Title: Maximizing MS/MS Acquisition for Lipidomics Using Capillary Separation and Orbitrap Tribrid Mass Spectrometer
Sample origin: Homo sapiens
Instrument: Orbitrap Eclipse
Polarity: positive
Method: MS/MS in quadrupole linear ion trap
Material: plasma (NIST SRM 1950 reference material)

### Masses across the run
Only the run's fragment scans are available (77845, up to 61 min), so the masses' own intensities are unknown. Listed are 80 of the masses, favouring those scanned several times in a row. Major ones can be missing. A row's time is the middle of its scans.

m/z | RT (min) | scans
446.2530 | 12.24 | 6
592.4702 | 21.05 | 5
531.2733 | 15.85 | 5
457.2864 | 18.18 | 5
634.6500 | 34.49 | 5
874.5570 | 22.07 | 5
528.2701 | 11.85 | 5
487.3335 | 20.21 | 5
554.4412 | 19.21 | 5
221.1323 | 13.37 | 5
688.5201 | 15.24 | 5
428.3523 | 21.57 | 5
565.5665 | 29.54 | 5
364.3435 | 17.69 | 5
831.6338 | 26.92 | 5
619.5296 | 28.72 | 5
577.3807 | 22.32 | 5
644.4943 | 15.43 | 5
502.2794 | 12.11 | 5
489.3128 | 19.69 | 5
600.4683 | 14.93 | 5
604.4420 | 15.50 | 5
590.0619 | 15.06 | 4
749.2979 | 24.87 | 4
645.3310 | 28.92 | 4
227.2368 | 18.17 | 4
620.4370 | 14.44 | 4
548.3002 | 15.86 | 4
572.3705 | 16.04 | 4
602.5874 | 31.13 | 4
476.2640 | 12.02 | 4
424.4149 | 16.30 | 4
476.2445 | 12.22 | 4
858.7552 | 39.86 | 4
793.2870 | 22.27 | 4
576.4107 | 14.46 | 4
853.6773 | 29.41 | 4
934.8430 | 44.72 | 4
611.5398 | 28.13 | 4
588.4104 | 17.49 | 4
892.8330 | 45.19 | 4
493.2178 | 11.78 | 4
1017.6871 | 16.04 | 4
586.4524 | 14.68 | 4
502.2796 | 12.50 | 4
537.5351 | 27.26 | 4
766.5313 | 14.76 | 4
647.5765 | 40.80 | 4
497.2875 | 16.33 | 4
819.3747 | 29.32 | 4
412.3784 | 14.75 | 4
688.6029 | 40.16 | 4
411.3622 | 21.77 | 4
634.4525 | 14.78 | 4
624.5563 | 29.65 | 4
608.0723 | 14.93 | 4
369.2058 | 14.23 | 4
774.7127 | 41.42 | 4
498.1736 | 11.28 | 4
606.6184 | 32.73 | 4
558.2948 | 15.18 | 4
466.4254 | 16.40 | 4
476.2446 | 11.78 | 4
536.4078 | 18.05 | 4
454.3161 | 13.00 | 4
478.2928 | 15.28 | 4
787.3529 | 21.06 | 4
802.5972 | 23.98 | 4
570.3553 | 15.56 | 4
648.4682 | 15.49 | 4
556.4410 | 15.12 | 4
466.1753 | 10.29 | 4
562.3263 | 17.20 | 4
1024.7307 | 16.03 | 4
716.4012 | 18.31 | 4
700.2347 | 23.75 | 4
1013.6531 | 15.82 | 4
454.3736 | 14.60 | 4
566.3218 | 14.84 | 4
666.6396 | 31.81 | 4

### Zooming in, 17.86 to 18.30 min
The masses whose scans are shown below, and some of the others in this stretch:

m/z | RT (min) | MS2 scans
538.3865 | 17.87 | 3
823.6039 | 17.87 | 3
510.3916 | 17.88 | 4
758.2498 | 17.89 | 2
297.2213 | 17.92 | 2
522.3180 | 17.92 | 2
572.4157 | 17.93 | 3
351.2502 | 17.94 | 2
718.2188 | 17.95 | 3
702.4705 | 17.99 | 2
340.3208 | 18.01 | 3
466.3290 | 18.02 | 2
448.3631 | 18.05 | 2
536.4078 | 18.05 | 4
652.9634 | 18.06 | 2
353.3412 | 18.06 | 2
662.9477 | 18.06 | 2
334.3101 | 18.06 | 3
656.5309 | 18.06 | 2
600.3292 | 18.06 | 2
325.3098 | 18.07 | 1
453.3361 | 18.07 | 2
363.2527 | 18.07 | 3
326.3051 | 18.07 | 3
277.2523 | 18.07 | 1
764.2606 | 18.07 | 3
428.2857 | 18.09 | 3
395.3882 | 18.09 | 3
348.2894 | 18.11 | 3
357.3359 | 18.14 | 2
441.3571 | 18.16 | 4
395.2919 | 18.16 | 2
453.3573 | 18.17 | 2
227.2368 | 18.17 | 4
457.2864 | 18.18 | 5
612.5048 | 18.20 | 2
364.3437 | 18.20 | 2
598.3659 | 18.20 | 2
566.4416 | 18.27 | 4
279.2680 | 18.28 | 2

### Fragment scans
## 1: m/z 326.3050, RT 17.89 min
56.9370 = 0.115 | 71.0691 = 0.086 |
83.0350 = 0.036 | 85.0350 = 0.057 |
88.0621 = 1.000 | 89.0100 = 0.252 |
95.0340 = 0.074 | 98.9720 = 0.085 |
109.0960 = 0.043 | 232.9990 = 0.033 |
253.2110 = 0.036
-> Ion formula probably C20H40NO2+. Some main peaks are unassigned, so the spectrum may be mixed.

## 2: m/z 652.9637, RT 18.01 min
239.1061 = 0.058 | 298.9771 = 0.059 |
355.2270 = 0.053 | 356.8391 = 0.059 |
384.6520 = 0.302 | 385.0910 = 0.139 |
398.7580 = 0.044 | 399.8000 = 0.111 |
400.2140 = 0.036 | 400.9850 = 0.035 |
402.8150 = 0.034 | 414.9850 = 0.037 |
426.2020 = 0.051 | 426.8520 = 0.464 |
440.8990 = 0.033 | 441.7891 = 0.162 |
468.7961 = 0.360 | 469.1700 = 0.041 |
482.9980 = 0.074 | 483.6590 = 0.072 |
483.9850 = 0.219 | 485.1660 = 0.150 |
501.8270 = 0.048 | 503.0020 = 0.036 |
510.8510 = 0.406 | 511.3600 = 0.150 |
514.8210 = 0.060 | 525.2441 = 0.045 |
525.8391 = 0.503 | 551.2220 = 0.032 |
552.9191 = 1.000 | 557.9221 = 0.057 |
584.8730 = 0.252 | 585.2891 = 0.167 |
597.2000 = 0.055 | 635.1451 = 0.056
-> Reads as inorganic or metal-containing ion. Estimated probability 0.65.

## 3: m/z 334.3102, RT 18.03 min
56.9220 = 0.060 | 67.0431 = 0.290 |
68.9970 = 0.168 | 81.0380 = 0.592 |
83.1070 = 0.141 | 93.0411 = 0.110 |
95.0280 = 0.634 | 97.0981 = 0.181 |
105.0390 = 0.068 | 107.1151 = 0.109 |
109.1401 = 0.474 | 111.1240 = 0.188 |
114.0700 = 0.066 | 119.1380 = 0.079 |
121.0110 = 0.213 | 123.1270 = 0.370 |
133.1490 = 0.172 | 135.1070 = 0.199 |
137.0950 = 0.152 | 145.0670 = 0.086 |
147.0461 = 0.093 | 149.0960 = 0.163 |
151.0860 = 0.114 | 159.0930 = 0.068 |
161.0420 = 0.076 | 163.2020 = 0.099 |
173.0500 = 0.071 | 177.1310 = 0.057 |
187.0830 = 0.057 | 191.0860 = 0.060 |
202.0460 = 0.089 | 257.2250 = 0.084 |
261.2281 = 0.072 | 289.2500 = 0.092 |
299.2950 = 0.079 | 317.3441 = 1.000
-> Ion formula probably C22H40NO+. Some main peaks are unassigned, so the spectrum may be mixed.

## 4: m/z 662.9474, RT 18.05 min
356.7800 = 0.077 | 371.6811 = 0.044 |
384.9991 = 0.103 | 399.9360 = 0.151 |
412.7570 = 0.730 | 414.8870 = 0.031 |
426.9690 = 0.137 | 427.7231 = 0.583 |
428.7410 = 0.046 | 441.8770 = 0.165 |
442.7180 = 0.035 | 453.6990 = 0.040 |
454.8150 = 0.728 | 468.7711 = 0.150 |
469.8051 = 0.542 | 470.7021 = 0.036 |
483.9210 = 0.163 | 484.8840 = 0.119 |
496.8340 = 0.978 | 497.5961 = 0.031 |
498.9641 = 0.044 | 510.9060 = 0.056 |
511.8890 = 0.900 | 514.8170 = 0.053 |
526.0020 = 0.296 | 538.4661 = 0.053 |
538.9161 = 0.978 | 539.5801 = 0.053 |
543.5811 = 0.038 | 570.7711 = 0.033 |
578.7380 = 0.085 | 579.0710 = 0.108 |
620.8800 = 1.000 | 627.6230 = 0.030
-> Reads as inorganic or metal-containing ion. Estimated probability 0.65.

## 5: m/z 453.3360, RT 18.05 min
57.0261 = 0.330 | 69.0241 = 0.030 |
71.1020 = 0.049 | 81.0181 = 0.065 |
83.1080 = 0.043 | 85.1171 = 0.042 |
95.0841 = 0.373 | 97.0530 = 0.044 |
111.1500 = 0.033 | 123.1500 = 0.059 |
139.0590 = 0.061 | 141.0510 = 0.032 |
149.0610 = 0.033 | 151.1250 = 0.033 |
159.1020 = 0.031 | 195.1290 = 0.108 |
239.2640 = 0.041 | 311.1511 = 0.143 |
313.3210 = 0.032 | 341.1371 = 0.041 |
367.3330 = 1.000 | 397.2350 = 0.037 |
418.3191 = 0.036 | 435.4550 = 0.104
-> Ion formula probably C30H45O3+.

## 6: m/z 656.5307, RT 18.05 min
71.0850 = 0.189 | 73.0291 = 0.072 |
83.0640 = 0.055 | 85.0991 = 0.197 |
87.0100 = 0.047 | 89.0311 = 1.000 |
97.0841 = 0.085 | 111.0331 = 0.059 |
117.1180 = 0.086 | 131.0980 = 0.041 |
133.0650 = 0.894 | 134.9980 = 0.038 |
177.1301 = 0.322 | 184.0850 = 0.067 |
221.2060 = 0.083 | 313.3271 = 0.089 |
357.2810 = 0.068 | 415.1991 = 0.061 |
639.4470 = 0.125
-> The ion is C34H74NO10+. A better scan would help confirm this. Some main peaks are unassigned, so the spectrum may be mixed.

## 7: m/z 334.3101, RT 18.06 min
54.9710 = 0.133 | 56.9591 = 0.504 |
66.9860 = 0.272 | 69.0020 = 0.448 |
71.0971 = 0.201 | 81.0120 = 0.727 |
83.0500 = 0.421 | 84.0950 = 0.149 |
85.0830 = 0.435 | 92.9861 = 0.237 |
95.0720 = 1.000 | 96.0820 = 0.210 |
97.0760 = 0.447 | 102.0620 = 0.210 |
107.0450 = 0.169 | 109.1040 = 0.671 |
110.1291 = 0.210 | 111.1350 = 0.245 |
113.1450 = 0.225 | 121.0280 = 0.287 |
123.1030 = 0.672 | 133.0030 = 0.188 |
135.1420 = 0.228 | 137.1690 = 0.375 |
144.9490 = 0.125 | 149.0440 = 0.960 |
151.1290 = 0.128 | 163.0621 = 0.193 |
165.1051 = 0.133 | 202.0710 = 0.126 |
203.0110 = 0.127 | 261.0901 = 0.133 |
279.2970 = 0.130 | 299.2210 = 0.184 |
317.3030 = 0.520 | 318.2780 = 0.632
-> The ion is C22H40NO+. A better scan would help confirm this. Some main peaks are unassigned, so the spectrum may be mixed.

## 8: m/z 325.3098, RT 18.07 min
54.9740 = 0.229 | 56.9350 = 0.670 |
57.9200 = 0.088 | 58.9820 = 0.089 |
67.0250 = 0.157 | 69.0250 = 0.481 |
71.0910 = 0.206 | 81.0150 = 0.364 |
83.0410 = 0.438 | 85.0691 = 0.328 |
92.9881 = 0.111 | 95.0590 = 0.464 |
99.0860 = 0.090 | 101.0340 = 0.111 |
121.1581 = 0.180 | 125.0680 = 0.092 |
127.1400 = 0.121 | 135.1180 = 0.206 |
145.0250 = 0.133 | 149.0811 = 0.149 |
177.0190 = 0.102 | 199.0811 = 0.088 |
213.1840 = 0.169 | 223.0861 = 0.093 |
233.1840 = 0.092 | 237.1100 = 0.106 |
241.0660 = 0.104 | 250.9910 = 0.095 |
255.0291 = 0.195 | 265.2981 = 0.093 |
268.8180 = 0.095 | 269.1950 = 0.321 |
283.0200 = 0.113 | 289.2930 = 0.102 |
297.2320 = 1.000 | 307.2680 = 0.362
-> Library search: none. No formula scored well.

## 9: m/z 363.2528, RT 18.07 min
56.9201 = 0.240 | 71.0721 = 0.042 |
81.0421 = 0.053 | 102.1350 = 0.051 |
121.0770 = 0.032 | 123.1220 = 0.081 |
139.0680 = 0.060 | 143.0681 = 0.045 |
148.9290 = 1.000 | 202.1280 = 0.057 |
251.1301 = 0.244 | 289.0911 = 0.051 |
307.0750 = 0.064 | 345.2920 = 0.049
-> The ion is C22H35O4+. A better scan would help confirm this. Some main peaks are unassigned, so the spectrum may be mixed.

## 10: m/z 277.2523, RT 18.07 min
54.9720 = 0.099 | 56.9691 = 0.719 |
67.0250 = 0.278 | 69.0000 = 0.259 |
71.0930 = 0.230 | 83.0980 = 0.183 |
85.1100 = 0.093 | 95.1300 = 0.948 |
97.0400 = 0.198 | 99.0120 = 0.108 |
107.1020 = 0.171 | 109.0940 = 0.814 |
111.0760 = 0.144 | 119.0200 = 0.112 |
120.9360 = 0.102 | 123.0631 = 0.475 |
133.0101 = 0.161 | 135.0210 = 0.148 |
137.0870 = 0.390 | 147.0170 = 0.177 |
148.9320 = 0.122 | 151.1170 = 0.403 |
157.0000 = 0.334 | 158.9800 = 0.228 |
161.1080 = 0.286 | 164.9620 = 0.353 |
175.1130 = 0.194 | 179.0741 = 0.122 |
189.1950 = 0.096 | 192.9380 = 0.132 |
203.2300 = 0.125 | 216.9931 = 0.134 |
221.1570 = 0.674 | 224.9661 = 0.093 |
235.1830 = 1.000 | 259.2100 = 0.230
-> The ion is C19H33O+. A better scan would help confirm this. Some main peaks are unassigned, so the spectrum may be mixed.

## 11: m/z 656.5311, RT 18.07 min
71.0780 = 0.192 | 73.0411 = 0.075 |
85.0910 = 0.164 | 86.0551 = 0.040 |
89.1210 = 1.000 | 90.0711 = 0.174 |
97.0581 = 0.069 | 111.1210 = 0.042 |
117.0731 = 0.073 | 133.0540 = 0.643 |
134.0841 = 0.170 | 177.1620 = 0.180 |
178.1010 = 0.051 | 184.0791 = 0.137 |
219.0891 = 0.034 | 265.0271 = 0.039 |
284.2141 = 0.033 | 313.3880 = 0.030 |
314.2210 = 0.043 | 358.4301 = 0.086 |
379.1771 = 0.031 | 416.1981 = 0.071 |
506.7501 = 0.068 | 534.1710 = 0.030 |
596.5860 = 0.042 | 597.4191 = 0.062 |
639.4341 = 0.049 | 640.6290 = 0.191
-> The ion is C34H74NO10+. A better scan would help confirm this. Some main peaks are unassigned, so the spectrum may be mixed.

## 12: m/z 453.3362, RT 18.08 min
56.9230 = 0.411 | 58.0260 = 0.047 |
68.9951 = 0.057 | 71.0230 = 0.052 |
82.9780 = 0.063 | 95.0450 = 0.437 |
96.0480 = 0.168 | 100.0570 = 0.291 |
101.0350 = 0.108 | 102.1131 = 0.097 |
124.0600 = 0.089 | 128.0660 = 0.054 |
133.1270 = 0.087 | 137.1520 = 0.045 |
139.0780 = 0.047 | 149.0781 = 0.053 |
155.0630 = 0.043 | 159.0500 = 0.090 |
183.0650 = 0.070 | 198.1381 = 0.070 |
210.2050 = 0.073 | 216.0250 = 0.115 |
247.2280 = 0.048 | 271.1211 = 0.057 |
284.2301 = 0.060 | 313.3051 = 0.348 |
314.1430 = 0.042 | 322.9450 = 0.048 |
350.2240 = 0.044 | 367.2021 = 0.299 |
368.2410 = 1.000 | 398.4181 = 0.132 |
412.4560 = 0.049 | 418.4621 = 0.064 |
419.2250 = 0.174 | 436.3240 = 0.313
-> Ion formula probably C30H45O3+. Some main peaks are unassigned, so the spectrum may be mixed.

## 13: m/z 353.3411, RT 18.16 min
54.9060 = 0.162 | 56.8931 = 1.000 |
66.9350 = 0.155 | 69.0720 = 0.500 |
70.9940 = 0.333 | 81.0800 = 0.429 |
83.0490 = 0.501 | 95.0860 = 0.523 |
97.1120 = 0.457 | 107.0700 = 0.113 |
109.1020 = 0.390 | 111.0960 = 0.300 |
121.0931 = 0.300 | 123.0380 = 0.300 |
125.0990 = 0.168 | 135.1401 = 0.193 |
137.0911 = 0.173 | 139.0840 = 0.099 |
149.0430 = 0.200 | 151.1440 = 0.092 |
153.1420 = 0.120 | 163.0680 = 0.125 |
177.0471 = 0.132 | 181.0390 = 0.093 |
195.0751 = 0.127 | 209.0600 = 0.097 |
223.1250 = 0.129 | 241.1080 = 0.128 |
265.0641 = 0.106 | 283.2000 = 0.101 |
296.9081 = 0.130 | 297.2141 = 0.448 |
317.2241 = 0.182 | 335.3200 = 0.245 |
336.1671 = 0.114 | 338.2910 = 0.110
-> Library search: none. No formula scored well.

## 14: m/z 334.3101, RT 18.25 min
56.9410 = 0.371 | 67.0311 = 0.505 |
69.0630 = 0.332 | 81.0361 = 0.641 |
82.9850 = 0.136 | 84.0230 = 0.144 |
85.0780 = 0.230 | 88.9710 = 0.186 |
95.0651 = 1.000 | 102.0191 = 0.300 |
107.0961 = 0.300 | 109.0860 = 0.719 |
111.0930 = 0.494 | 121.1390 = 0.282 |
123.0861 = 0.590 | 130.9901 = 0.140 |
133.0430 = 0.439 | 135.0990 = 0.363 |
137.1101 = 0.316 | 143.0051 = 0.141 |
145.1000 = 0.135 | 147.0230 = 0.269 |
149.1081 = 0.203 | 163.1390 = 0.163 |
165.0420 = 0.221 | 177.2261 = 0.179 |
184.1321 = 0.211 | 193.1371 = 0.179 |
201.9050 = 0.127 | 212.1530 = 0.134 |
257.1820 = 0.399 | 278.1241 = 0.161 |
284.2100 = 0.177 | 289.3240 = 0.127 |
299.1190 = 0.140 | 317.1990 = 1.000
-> Ion formula probably C22H40NO+. A better scan would help confirm this.

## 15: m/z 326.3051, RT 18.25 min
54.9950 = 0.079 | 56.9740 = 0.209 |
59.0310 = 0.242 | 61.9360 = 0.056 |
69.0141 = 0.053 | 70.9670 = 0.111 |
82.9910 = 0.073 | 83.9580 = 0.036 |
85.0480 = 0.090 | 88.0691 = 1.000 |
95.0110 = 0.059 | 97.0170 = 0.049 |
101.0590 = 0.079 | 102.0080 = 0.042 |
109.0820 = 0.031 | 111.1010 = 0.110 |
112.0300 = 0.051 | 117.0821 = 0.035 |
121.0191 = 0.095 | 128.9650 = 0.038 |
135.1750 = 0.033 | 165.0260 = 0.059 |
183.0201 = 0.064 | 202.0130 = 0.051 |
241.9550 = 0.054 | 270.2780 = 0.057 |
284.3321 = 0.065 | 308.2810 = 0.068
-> Ion formula probably C20H40NO2+. Some main peaks are unassigned, so the spectrum may be mixed.

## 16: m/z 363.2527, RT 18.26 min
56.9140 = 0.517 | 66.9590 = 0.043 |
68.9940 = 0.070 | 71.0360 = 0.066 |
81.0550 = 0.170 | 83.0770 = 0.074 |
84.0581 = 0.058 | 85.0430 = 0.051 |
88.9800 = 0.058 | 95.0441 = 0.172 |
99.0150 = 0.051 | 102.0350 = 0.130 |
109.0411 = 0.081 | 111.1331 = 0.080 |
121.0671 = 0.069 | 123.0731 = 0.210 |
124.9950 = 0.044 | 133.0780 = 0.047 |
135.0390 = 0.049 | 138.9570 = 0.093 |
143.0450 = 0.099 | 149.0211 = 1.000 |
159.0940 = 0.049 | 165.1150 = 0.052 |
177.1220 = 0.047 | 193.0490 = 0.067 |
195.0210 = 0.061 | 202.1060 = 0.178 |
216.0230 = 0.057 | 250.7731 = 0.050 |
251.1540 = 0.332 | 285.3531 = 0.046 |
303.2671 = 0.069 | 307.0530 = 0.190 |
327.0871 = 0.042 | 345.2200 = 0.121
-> Ion formula probably C22H35O4+. Some main peaks are unassigned, so the spectrum may be mixed.

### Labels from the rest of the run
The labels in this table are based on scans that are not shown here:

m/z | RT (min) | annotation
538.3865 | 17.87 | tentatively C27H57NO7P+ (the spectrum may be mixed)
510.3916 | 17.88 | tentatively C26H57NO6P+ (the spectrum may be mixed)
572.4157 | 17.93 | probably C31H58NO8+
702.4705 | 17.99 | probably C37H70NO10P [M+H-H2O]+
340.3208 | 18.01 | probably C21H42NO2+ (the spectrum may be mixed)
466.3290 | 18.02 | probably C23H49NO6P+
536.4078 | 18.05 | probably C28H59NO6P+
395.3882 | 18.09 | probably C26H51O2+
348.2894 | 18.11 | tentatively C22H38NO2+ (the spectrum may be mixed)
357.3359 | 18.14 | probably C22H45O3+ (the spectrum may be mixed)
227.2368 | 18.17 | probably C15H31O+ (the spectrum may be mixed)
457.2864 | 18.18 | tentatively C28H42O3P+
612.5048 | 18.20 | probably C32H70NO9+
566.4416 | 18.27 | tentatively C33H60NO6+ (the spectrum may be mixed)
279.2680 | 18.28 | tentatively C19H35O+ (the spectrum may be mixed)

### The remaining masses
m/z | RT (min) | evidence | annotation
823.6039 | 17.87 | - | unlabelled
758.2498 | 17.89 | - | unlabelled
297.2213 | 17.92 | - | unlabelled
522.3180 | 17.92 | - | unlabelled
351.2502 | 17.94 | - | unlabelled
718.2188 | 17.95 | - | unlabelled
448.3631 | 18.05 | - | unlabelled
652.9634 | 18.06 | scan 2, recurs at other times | probably an inorganic or metal-containing ion (perhaps background, or a peak's tail)
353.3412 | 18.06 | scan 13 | unlabelled
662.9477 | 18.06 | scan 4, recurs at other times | probably an inorganic or metal-containing ion (perhaps background, or a peak's tail)
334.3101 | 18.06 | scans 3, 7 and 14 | tentatively C22H40NO+ (the spectrum may be mixed)
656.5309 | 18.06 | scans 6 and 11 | probably C34H74NO10+ (the spectrum may be mixed)
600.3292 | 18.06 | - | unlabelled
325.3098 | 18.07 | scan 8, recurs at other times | unlabelled (perhaps background, or a peak's tail)
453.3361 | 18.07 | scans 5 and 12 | tentatively C30H45O3+
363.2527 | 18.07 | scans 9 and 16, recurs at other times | probably C22H35O4+ (the spectrum may be mixed) (perhaps background, or a peak's tail)
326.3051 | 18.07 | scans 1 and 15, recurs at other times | tentatively C20H40NO2+ (the spectrum may be mixed) (perhaps background, or a peak's tail)
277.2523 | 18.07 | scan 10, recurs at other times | probably C19H33O+ (the spectrum may be mixed) (perhaps background, or a peak's tail)
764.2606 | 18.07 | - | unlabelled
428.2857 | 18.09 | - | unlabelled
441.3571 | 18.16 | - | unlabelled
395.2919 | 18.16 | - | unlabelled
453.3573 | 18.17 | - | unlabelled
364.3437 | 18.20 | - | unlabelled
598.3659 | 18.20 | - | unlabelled